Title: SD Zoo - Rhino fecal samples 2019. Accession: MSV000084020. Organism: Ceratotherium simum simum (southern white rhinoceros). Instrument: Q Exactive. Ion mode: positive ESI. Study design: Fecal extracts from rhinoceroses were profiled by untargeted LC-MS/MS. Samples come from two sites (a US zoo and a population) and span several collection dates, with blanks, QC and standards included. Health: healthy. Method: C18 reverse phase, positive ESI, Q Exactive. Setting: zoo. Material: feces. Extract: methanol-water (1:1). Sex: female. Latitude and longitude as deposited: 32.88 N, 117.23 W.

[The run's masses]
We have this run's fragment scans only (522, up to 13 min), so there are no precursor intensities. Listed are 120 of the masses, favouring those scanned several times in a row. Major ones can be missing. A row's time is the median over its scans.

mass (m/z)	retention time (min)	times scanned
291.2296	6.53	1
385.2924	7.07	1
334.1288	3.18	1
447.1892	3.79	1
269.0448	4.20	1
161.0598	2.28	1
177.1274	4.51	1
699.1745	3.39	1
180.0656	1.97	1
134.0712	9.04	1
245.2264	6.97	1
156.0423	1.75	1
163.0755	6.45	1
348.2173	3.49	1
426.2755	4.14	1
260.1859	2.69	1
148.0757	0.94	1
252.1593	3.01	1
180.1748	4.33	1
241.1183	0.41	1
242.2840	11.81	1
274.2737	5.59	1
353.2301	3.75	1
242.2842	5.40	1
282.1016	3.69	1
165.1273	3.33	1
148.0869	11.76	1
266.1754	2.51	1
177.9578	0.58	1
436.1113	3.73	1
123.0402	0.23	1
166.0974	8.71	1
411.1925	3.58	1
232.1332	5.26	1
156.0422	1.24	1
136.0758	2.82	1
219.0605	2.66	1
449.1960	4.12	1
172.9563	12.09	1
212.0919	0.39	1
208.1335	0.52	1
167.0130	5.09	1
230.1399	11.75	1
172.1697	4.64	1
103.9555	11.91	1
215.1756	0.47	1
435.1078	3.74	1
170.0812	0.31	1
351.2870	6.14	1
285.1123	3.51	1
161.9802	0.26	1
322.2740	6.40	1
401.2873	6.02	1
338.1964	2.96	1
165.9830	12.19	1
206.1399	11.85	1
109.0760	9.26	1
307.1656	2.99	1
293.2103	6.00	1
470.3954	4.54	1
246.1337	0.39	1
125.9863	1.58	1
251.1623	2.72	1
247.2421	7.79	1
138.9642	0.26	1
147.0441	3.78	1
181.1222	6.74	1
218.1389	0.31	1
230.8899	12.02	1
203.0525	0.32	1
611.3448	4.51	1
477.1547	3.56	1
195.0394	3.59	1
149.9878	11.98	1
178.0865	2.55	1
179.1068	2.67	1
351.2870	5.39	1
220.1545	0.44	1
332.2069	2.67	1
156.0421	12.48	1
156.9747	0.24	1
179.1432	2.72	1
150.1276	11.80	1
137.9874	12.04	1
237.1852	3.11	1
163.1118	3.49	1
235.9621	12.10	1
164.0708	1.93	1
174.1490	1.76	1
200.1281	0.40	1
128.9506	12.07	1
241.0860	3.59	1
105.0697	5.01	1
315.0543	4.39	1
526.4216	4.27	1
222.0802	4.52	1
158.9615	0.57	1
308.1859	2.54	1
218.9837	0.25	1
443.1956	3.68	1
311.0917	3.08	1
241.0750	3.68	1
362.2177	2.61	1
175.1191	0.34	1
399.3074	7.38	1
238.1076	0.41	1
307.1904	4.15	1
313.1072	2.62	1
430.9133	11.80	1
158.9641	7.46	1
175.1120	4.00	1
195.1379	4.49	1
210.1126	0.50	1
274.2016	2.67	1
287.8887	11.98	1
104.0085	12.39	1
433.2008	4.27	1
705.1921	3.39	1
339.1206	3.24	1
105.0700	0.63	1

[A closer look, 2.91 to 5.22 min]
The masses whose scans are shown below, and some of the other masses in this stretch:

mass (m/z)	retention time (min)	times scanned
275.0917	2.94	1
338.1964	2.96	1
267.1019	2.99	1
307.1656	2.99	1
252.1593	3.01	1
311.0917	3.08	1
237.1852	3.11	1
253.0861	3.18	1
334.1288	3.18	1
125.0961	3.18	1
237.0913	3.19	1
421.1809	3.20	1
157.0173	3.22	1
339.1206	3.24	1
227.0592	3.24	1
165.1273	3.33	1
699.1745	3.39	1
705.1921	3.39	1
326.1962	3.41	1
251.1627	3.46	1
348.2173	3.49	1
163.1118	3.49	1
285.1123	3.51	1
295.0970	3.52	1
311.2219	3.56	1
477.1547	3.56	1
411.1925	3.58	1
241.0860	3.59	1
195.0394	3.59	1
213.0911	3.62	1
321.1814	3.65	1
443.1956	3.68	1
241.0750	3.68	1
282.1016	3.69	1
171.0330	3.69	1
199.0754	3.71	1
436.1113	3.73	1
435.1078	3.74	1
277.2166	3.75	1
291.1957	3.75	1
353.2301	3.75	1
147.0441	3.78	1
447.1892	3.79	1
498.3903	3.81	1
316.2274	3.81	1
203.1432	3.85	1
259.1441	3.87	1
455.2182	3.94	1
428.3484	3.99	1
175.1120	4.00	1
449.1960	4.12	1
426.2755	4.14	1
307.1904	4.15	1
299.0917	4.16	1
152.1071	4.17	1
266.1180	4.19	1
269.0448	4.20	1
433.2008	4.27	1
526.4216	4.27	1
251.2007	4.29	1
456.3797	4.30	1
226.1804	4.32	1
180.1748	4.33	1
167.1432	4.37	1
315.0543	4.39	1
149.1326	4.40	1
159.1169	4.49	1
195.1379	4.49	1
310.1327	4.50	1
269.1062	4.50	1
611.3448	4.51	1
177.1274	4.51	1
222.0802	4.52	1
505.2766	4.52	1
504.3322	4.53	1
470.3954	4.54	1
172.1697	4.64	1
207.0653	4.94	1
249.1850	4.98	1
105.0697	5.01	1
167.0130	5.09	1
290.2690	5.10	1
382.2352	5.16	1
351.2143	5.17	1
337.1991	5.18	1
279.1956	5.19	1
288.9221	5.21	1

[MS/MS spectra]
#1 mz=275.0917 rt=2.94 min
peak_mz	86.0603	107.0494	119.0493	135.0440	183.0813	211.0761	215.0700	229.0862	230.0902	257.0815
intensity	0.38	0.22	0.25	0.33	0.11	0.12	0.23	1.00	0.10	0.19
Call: C15H15O5+; most likely C15H14O5 as [M+H]+. No structure assigned. Confidence 0.99. Class: Stilbenes.
Assigned peaks: 107.0494: C7H7O+ | 119.0493: C8H7O+ | 135.0440: C8H7O2+ | 183.0813: C13H11O+ (C2H4O4 lost) | 211.0761: C14H11O2+ (CH2O2 + H2O lost) | 215.0700: C13H11O3+ (C2H4O2 lost) | 229.0862: C14H13O3+ (CH2O2 lost) | 257.0815: C15H13O4+ (H2O lost)

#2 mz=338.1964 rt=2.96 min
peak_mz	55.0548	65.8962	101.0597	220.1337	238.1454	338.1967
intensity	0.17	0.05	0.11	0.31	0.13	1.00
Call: The ion is C18H28NO5+. Confidence 0.99.
Structure candidates for C18H27NO5 [M+H]+, most likely first: Neosarranicine, CC=C(C)C(=O)OC1CCN2CCC(COC(=O)C(=CC)CO)C12: 0.11 | 3,6-tigloyloxy-7-hydroxytropane, CC=C(C)C(=O)OC1CC2C(O)C(OC(=O)C(C)=CC)C(C1)N2C: 0.06 | other: 0.83
Assigned peaks: 55.0548: C4H7+ | 101.0597: C5H9O2+ | 220.1337: C13H18NO2+ | 338.1967: C18H28NO5+ precursor

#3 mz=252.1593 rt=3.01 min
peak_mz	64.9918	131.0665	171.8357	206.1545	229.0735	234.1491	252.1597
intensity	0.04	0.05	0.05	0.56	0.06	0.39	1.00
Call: Tentative composition C14H22NO3+. Confidence 0.89.
Assigned peaks: 206.1545: C13H20NO+ (CH2O2 lost) | 234.1491: C14H20NO2+ (H2O lost) | 252.1597: C14H22NO3+ precursor

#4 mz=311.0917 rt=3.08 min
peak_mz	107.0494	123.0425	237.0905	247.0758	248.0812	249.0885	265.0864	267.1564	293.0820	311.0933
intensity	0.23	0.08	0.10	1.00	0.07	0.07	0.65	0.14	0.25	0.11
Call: The ion is C18H15O5+. Confidence 1.00.
Assigned peaks: 107.0494: C7H7O+ | 237.0905: C16H13O2+ (C2H2O3 lost) | 247.0758: C17H11O2+ (CH2O2 + H2O lost) | 265.0864: C17H13O3+ (CH2O2 lost) | 293.0820: C18H13O4+ (H2O lost) | 311.0933: C18H15O5+ precursor

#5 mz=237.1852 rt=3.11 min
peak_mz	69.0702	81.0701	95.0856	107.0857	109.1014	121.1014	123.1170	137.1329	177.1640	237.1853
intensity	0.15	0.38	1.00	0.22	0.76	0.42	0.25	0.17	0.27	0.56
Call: C15H25O2+; most likely C15H24O2 as [M+H]+. No structure assigned. Confidence 0.85.
Assigned peaks: 69.0702: C5H9+ | 81.0701: C6H9+ | 95.0856: C7H11+ | 107.0857: C8H11+ | 109.1014: C8H13+ | 121.1014: C9H13+ | 123.1170: C9H15+ | 137.1329: C10H17+ | 177.1640: C13H21+ (C2H4O2 lost) | 237.1853: C15H25O2+ precursor

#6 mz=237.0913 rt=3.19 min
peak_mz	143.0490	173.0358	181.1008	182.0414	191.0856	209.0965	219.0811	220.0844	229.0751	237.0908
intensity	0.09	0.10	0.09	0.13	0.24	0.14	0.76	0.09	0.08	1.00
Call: C16H13O2+; most likely C16H12O2 as [M+H]+. No structure assigned. Confidence 0.97. Class: Naphthalenes.
Structure candidates for C16H12O2 [M+H]+, most likely first: 4-(4-hydroxyphenyl)naphthalen-1-ol, Oc1ccc(-c2ccc(O)c3ccccc23)cc1: 0.15 | other: 0.85
Assigned peaks: 143.0490: C10H7O+ (C6H6O lost) | 181.1008: C14H13+ (C2O2 lost) | 191.0856: C15H11+ (CH2O2 lost) | 209.0965: C15H13O+ (CO lost) | 219.0811: C16H11O+ (H2O lost) | 237.0908: C16H13O2+ precursor

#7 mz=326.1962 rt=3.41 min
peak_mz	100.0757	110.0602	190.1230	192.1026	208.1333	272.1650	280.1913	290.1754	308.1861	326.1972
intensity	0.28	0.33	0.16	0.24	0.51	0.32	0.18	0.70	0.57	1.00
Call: The ion is C17H28NO5+. Confidence 0.99.
Assigned peaks: 100.0757: C5H10NO+ | 110.0602: C6H8NO+ | 190.1230: C12H16NO+ | 192.1026: C11H14NO2+ | 208.1333: C12H18NO2+ | 272.1650: C17H22NO2+ (3 H2O lost) | 280.1913: C16H26NO3+ (CH2O2 lost) | 290.1754: C17H24NO3+ (2 H2O lost) | 308.1861: C17H26NO4+ (H2O lost) | 326.1972: C17H28NO5+ precursor

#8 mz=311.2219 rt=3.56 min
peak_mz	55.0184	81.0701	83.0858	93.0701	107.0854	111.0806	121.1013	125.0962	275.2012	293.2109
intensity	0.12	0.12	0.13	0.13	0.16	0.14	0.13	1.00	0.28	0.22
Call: The ion is C18H31O4+. Confidence 1.00. Class: Fatty Acyls.
Assigned peaks: 55.0184: C3H3O+ | 81.0701: C6H9+ | 83.0858: C6H11+ | 93.0701: C7H9+ | 107.0854: C8H11+ | 111.0806: C7H11O+ | 121.1013: C9H13+ | 125.0962: C8H13O+ | 275.2012: C18H27O2+ (2 H2O lost) | 293.2109: C18H29O3+ (H2O lost)

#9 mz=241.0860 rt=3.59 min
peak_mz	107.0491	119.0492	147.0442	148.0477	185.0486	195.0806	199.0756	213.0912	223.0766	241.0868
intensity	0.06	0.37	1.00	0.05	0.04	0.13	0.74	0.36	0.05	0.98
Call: C15H13O3+; most likely C15H12O3 as [M+H]+. No structure assigned. Confidence 0.79.
Structure candidates for C15H12O3 [M+H]+, most likely first: 2,3-bis(4-hydroxyphenyl)prop-2-enal, O=CC(=Cc1ccc(O)cc1)c1ccc(O)cc1: 0.06 | 3,3-bis(4-hydroxyphenyl)prop-2-enal, O=CC=C(c1ccc(O)cc1)c1ccc(O)cc1: 0.03 | 3-(4-hydroxyphenyl)-1H-isochromen-7-ol, Oc1ccc(C2=Cc3ccc(O)cc3CO2)cc1: 0.03 | other: 0.88
Assigned peaks: 107.0491: C7H7O+ | 119.0492: C8H7O+ | 147.0442: C9H7O2+ (C6H6O lost) | 195.0806: C14H11O+ (CH2O2 lost) | 199.0756: C13H11O2+ (C2H2O lost) | 213.0912: C14H13O2+ (CO lost) | 223.0766: C15H11O2+ (H2O lost) | 241.0868: C15H13O3+ precursor

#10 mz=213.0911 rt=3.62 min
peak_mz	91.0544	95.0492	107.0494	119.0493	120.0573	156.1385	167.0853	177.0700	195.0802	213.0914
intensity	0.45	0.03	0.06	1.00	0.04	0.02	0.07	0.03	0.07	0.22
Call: The ion is C14H13O2+. Confidence 1.00. Class: Stilbenes.
Assigned peaks: 91.0544: C7H7+ | 107.0494: C7H7O+ | 119.0493: C8H7O+ (C6H6O lost) | 167.0853: C13H11+ (CH2O2 lost) | 195.0802: C14H11O+ (H2O lost) | 213.0914: C14H13O2+ precursor

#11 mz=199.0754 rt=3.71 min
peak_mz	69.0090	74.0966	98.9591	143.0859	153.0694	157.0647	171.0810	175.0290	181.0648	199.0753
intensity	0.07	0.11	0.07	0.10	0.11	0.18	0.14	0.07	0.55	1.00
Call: C13H11O2+; most likely C13H10O2 as [M+H]+. No structure assigned. Confidence 0.90.
Assigned peaks: 143.0859: C11H11+ (C2O2 lost) | 153.0694: C12H9+ (CH2O2 lost) | 157.0647: C11H9O+ (C2H2O lost) | 171.0810: C12H11O+ (CO lost) | 181.0648: C13H9O+ (H2O lost) | 199.0753: C13H11O2+ precursor

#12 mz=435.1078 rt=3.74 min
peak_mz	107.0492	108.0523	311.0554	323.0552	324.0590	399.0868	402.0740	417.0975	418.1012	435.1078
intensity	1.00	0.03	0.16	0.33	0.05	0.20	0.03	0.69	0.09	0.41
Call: The ion is C24H19O8+. Confidence 1.00.
Assigned peaks: 107.0492: C7H7O+ | 311.0554: C17H11O6+ | 323.0552: C18H11O6+ | 399.0868: C24H15O6+ (2 H2O lost) | 417.0975: C24H17O7+ (H2O lost) | 435.1078: C24H19O8+ precursor

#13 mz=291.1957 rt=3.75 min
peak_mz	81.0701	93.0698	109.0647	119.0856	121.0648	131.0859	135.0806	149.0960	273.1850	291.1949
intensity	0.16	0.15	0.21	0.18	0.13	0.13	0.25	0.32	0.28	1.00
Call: The ion is C18H27O3+. Confidence 1.00.
Assigned peaks: 81.0701: C6H9+ | 93.0698: C7H9+ | 109.0647: C7H9O+ | 119.0856: C9H11+ | 121.0648: C8H9O+ | 131.0859: C10H11+ | 135.0806: C9H11O+ | 149.0960: C10H13O+ | 273.1850: C18H25O2+ (H2O lost) | 291.1949: C18H27O3+ precursor

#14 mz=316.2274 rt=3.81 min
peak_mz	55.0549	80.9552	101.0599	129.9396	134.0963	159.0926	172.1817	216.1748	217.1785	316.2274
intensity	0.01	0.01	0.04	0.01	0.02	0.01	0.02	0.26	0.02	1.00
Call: The ion is C20H30NO2+. Confidence 0.99.
Assigned peaks: 55.0549: C4H7+ | 101.0599: C5H9O2+ | 134.0963: C9H12N+ | 216.1748: C15H22N+ | 316.2274: C20H30NO2+ precursor

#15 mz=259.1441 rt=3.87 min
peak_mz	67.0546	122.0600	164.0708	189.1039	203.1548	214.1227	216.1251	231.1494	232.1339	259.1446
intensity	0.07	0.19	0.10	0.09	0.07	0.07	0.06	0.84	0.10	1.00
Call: The ion is C15H19N2O2+. Confidence 1.00.
Assigned peaks: 67.0546: C5H7+ | 122.0600: C7H8NO+ | 164.0708: C9H10NO2+ (C6H9N lost) | 203.1548: C13H19N2+ (C2O2 lost) | 214.1227: C14H16NO+ (CH3NO lost) | 231.1494: C14H19N2O+ (CO lost) | 232.1339: C14H18NO2+ (HCN lost) | 259.1446: C15H19N2O2+ precursor

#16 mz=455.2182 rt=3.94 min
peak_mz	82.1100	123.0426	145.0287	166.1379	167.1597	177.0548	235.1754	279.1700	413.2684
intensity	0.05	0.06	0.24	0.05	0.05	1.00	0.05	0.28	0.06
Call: C25H31N2O6+; most likely C25H30N2O6 as [M+H]+. No structure assigned. Confidence 0.97. Class: Cinnamic acids and derivatives.
Structure candidates for C25H30N2O6 [M+H]+, most likely first: COc1cc(C=CC(=O)NCCCCCNC(=O)C=Cc2ccc(O)c(OC)c2)ccc1O (in silico): 0.21 | other: 0.79
Assigned peaks: 145.0287: C9H5O2+ | 177.0548: C10H9O3+ | 279.1700: C15H23N2O3+

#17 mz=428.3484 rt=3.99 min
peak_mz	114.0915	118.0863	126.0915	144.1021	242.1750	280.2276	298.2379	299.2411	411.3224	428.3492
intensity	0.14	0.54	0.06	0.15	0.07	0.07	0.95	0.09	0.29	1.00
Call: Tentative composition C23H46N3O4+. Confidence 0.82.
Structure candidates for C23H45N3O4 [M+H]+, most likely first: CC(=O)NCCCCNCCCNC(=O)CCCCCCCCCCCCC(=O)O (in silico): 0.18 | other: 0.82
Assigned peaks: 114.0915: C6H12NO+ | 118.0863: C5H12NO2+ | 126.0915: C7H12NO+ | 144.1021: C7H14NO2+ | 242.1750: C13H24NO3+ | 280.2276: C17H30NO2+ | 298.2379: C17H32NO3+ | 411.3224: C23H43N2O4+ (NH3 lost) | 428.3492: C23H46N3O4+ precursor

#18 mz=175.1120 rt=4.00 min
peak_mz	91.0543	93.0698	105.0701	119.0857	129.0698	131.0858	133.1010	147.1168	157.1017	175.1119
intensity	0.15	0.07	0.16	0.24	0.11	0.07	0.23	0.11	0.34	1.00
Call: The ion is C12H15O+. Confidence 1.00.
Assigned peaks: 91.0543: C7H7+ (C5H8O lost) | 93.0698: C7H9+ (C5H6O lost) | 105.0701: C8H9+ (C4H6O lost) | 119.0857: C9H11+ (C3H4O lost) | 129.0698: C10H9+ (C2H6O lost) | 131.0858: C10H11+ (C2H4O lost) | 133.1010: C10H13+ (C2H2O lost) | 147.1168: C11H15+ (CO lost) | 157.1017: C12H13+ (H2O lost) | 175.1119: C12H15O+ precursor

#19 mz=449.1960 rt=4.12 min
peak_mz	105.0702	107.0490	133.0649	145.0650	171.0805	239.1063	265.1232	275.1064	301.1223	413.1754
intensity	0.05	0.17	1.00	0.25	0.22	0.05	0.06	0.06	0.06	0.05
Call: The ion is C27H29O6+. Confidence 0.98.
Assigned peaks: 105.0702: C8H9+ | 107.0490: C7H7O+ | 133.0649: C9H9O+ | 145.0650: C10H9O+ | 171.0805: C12H11O+ | 239.1063: C16H15O2+ | 265.1232: C18H17O2+ | 275.1064: C19H15O2+ | 301.1223: C21H17O2+ | 413.1754: C27H25O4+ (2 H2O lost)

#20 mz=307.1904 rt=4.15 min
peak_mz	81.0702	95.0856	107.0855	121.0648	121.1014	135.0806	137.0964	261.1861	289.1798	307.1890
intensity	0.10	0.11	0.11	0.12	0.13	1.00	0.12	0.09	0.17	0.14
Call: The ion is C18H27O4+. Confidence 0.99.
Assigned peaks: 81.0702: C6H9+ | 95.0856: C7H11+ | 107.0855: C8H11+ | 121.0648: C8H9O+ | 121.1014: C9H13+ | 135.0806: C9H11O+ | 137.0964: C9H13O+ | 261.1861: C17H25O2+ (CH2O2 lost) | 289.1798: C18H25O3+ (H2O lost) | 307.1890: C18H27O4+ precursor

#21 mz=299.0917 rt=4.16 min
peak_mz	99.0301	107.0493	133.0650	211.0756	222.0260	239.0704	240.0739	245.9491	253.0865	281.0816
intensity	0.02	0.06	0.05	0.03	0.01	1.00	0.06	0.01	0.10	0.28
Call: The ion is C17H15O5+. Confidence 1.00.
Assigned peaks: 107.0493: C7H7O+ | 133.0650: C9H9O+ | 239.0704: C15H11O3+ (C2H4O2 lost) | 253.0865: C16H13O3+ (CH2O2 lost) | 281.0816: C17H13O4+ (H2O lost)

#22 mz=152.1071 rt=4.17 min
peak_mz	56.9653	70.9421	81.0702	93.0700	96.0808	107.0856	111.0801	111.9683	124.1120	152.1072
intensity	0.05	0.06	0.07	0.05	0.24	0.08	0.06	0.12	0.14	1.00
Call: The ion is C9H14NO+. Confidence 0.97.
Assigned peaks: 81.0702: C6H9+ (C3H5NO lost) | 93.0700: C7H9+ (C2H5NO lost) | 96.0808: C6H10N+ (C3H4O lost) | 107.0856: C8H11+ (CH3NO lost) | 111.0801: C7H11O+ (C2H3N lost) | 124.1120: C8H14N+ (CO lost) | 152.1072: C9H14NO+ precursor

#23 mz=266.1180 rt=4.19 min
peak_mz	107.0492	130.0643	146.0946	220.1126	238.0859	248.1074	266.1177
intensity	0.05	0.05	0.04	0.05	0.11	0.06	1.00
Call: Tentative composition C17H16NO2+. Confidence 0.85.
Structure candidates for C17H15NO2 [M+H]+, most likely first: 2-(2-ethylphenyl)-4H-isoquinoline-1,3-dione, CCc1ccccc1N1C(=O)Cc2ccccc2C1=O: 0.12 | other: 0.88
Assigned peaks: 107.0492: C7H7O+ | 130.0643: C9H8N+ | 220.1126: C16H14N+ (CH2O2 lost) | 238.0859: C15H12NO2+ (C2H4 lost) | 248.1074: C17H14NO+ (H2O lost) | 266.1177: C17H16NO2+ precursor

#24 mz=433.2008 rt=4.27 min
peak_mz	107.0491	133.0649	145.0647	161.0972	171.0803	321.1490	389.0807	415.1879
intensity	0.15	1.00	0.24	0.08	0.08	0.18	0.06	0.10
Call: The ion is C27H29O5+. Confidence 0.98.
Assigned peaks: 107.0491: C7H7O+ | 133.0649: C9H9O+ | 145.0647: C10H9O+ | 161.0972: C11H13O+ | 171.0803: C12H11O+ | 321.1490: C21H21O3+

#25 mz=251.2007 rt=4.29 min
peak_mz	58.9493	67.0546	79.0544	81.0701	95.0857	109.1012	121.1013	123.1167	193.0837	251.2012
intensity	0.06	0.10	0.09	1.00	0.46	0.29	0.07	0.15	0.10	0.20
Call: The ion is C16H27O2+. Confidence 1.00.
Assigned peaks: 67.0546: C5H7+ | 79.0544: C6H7+ | 81.0701: C6H9+ | 95.0857: C7H11+ | 109.1012: C8H13+ | 121.1013: C9H13+ | 123.1167: C9H15+ | 251.2012: C16H27O2+ precursor

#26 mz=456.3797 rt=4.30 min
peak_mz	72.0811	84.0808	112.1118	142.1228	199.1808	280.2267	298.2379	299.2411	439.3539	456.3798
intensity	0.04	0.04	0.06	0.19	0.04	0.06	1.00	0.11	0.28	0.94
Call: C25H50N3O4+; most likely C25H49N3O4 as [M+H]+. No structure assigned. Confidence 0.85. Class: Fatty Acyls.
Assigned peaks: 72.0811: C4H10N+ | 84.0808: C5H10N+ | 112.1118: C7H14N+ | 142.1228: C8H16NO+ | 199.1808: C11H23N2O+ | 280.2267: C17H30NO2+ | 298.2379: C17H32NO3+ | 439.3539: C25H47N2O4+ (NH3 lost) | 456.3798: C25H50N3O4+ precursor

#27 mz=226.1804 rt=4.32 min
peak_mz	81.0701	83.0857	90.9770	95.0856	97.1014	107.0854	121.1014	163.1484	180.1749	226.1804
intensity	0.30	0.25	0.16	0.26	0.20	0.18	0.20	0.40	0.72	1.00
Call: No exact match. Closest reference: FA 13:1;O2 ([M+H-H2O]+ 227.1642), shifted by -0.9840 (+HN -O). 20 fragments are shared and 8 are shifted. Ion formula C13H24NO2+. Suggests O replaced by NH (such as acid to amide). Treat the relationship as a lead only.
Assigned peaks: 81.0701: C6H9+ | 83.0857: C6H11+ | 95.0856: C7H11+ | 97.1014: C7H13+ | 107.0854: C8H11+ | 121.1014: C9H13+ | 163.1484: C12H19+ (CH5NO2 lost) | 180.1749: C12H22N+ (CH2O2 lost) | 226.1804: C13H24NO2+ precursor

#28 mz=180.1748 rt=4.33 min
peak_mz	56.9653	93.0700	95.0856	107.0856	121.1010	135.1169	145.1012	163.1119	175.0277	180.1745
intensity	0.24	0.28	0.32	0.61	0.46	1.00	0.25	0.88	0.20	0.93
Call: The ion is C12H22N+. May be an in-source fragment. Confidence 1.00.
Assigned peaks: 93.0700: C7H9+ (C5H13N lost) | 95.0856: C7H11+ (C5H11N lost) | 107.0856: C8H11+ (C4H11N lost) | 121.1010: C9H13+ (C3H9N lost) | 135.1169: C10H15+ (C2H7N lost) | 180.1745: C12H22N+ precursor

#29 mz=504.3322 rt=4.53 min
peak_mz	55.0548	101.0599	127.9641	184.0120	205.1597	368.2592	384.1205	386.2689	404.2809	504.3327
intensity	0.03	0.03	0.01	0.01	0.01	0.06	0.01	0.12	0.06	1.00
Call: Tentative composition C29H46NO6+. Confidence 0.89.
Assigned peaks: 55.0548: C4H7+ | 101.0599: C5H9O2+ | 205.1597: C14H21O+ | 368.2592: C24H34NO2+ | 386.2689: C24H36NO3+ | 404.2809: C24H38NO4+ | 504.3327: C29H46NO6+ precursor

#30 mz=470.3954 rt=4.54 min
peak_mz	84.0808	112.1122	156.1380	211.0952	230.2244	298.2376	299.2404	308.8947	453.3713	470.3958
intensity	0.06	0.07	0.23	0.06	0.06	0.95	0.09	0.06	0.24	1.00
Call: Tentative composition C26H52N3O4+. Confidence 0.60.
Assigned peaks: 84.0808: C5H10N+ | 112.1122: C7H14N+ | 156.1380: C9H18NO+ | 298.2376: C17H32NO3+ | 470.3958: C26H52N3O4+ precursor

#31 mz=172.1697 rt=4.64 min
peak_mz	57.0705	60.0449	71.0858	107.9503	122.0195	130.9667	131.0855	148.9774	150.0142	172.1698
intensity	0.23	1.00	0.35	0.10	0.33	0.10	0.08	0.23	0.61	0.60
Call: C10H22NO+; most likely C10H21NO as [M+H]+. No structure assigned. Confidence 0.98.
Structure candidates for C10H21NO [M+H]+, most likely first: N-octan-3-ylacetamide, CCCCCC(CC)NC(C)=O: 0.10 | other: 0.90
Assigned peaks: 57.0705: C4H9+ | 60.0449: C2H6NO+ | 71.0858: C5H11+ | 172.1698: C10H22NO+ precursor

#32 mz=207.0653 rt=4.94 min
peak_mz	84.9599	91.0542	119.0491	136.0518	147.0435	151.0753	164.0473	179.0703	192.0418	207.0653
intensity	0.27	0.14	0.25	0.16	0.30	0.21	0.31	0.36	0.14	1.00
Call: C11H11O4+; most likely C11H10O4 as [M+H]+. No structure assigned. Confidence 0.96.
Assigned peaks: 91.0542: C7H7+ | 119.0491: C8H7O+ (C3H4O3 lost) | 136.0518: C8H8O2+• | 147.0435: C9H7O2+ (C2H4O2 lost) | 151.0753: C9H11O2+ (C2O2 lost) | 164.0473: C9H8O3+• | 179.0703: C10H11O3+ (CO lost) | 192.0418: C10H8O4+• | 207.0653: C11H11O4+ precursor

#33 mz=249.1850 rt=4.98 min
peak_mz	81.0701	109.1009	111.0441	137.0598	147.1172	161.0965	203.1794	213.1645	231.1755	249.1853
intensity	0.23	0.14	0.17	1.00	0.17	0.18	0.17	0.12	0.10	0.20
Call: The ion is C16H25O2+. Confidence 0.99.
Assigned peaks: 81.0701: C6H9+ | 109.1009: C8H13+ | 111.0441: C6H7O2+ | 137.0598: C8H9O2+ | 147.1172: C11H15+ | 161.0965: C11H13O+ (C5H12O lost) | 203.1794: C15H23+ (CH2O2 lost) | 213.1645: C16H21+ (2 H2O lost) | 231.1755: C16H23O+ (H2O lost) | 249.1853: C16H25O2+ precursor

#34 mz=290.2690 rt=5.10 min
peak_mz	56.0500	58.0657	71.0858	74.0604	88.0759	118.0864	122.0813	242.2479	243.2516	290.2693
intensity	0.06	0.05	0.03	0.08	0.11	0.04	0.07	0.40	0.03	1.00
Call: C16H36NO3+; most likely C16H35NO3 as [M+H]+. No structure assigned. Confidence 0.90. Class: Organonitrogen compounds.
Structure candidates for C16H35NO3 [M+H]+, most likely first: N,N-bis(2-hydroxyethyl)dodecan-1-amine oxide, CCCCCCCCCCCC[N+]([O-])(CCO)CCO: 0.49 | other: 0.51
Assigned peaks: 56.0500: C3H6N+ | 58.0657: C3H8N+ | 71.0858: C5H11+ | 74.0604: C3H8NO+ | 88.0759: C4H10NO+ | 118.0864: C5H12NO2+ | 122.0813: C4H12NO3+ | 242.2479: C15H32NO+ (CH4O2 lost) | 290.2693: C16H36NO3+ precursor

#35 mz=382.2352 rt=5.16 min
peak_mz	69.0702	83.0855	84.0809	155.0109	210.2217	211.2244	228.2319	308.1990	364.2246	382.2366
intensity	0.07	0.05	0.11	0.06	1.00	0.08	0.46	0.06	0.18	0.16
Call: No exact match. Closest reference: LPE O-16:1 ([M+H]+ 438.2979), shifted by -56.0626 (-C4H8). 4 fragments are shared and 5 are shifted. Formula C17H36NO6P, [M+H]+. Likely change: C4H8 fewer (shorter chain). The link is tentative.
Assigned peaks: 69.0702: C5H9+ | 83.0855: C6H11+ | 84.0809: C5H10N+ | 155.0109: C3H8O5P+ | 210.2217: C14H28N+ | 228.2319: C14H30NO+ | 308.1990: C14H31NO4P+ (C3H6O2 lost) | 364.2246: C17H35NO5P+ (H2O lost) | 382.2366: C17H37NO6P+ precursor

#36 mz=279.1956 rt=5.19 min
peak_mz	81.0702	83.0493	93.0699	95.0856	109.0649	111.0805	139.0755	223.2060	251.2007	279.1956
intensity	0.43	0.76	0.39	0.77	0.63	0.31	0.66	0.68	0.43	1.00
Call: The ion is C17H27O3+. Confidence 0.99.
Assigned peaks: 81.0702: C6H9+ | 83.0493: C5H7O+ | 93.0699: C7H9+ | 95.0856: C7H11+ | 109.0649: C7H9O+ | 111.0805: C7H11O+ | 139.0755: C8H11O2+ | 223.2060: C15H27O+ (C2O2 lost) | 251.2007: C16H27O2+ (CO lost) | 279.1956: C17H27O3+ precursor

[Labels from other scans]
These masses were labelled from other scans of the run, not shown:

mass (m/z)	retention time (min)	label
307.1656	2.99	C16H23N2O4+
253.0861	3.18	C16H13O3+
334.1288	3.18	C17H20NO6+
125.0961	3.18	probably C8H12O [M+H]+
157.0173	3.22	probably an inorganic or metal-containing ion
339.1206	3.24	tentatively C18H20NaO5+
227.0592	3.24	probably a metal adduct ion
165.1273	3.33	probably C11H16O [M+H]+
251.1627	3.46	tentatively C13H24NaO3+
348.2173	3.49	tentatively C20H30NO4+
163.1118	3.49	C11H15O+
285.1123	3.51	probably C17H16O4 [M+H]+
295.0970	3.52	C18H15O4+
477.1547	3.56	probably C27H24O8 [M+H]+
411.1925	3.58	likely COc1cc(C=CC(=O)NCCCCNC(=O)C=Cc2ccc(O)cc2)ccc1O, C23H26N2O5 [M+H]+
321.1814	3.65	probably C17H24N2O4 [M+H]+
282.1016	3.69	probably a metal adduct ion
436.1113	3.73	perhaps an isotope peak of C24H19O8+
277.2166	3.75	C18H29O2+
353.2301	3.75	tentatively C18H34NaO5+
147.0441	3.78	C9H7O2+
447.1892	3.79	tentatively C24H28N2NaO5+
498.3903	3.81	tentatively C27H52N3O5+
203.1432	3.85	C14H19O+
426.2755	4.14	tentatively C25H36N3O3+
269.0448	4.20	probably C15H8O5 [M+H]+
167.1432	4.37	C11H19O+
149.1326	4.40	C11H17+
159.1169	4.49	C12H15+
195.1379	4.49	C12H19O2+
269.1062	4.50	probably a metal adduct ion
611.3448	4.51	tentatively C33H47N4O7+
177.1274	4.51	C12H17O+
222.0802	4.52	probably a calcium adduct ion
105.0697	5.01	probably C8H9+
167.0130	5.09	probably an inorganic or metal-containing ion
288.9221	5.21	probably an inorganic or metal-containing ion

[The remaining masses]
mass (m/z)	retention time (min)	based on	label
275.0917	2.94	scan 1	probably C15H14O5 [M+H]+
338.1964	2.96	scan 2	C18H28NO5+
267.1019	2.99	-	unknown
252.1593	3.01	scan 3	tentatively C14H22NO3+
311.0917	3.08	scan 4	C18H15O5+
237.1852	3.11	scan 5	probably C15H24O2 [M+H]+
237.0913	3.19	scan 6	probably C16H12O2 [M+H]+
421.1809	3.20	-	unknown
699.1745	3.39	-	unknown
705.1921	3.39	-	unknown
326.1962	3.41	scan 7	C17H28NO5+
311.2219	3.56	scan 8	C18H31O4+
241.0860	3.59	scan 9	probably C15H12O3 [M+H]+
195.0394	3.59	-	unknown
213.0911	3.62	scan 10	C14H13O2+
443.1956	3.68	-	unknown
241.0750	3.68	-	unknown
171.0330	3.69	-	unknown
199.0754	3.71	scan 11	probably C13H10O2 [M+H]+
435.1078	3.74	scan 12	C24H19O8+
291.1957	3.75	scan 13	C18H27O3+
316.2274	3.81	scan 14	C20H30NO2+
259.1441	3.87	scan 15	C15H19N2O2+
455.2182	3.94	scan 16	probably C25H30N2O6 [M+H]+
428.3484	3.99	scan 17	tentatively C23H46N3O4+
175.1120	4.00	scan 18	C12H15O+
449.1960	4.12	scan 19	C27H29O6+
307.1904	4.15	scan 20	C18H27O4+
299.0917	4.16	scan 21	C17H15O5+
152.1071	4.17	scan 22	C9H14NO+
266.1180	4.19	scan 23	tentatively C17H16NO2+
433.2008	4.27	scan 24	C27H29O5+
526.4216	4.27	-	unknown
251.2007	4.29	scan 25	C16H27O2+
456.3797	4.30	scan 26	probably C25H49N3O4 [M+H]+
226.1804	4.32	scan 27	C13H24NO2+
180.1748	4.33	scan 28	C12H22N+
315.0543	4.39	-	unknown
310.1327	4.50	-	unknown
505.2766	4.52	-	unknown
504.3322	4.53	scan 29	tentatively C29H46NO6+
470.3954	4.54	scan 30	tentatively C26H52N3O4+
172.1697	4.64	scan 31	probably C10H21NO [M+H]+
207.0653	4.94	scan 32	probably C11H10O4 [M+H]+
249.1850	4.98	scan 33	C16H25O2+
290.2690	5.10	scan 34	probably C16H35NO3 [M+H]+
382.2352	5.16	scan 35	probably C17H36NO6P [M+H]+
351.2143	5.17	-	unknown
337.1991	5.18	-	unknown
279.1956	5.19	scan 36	C17H27O3+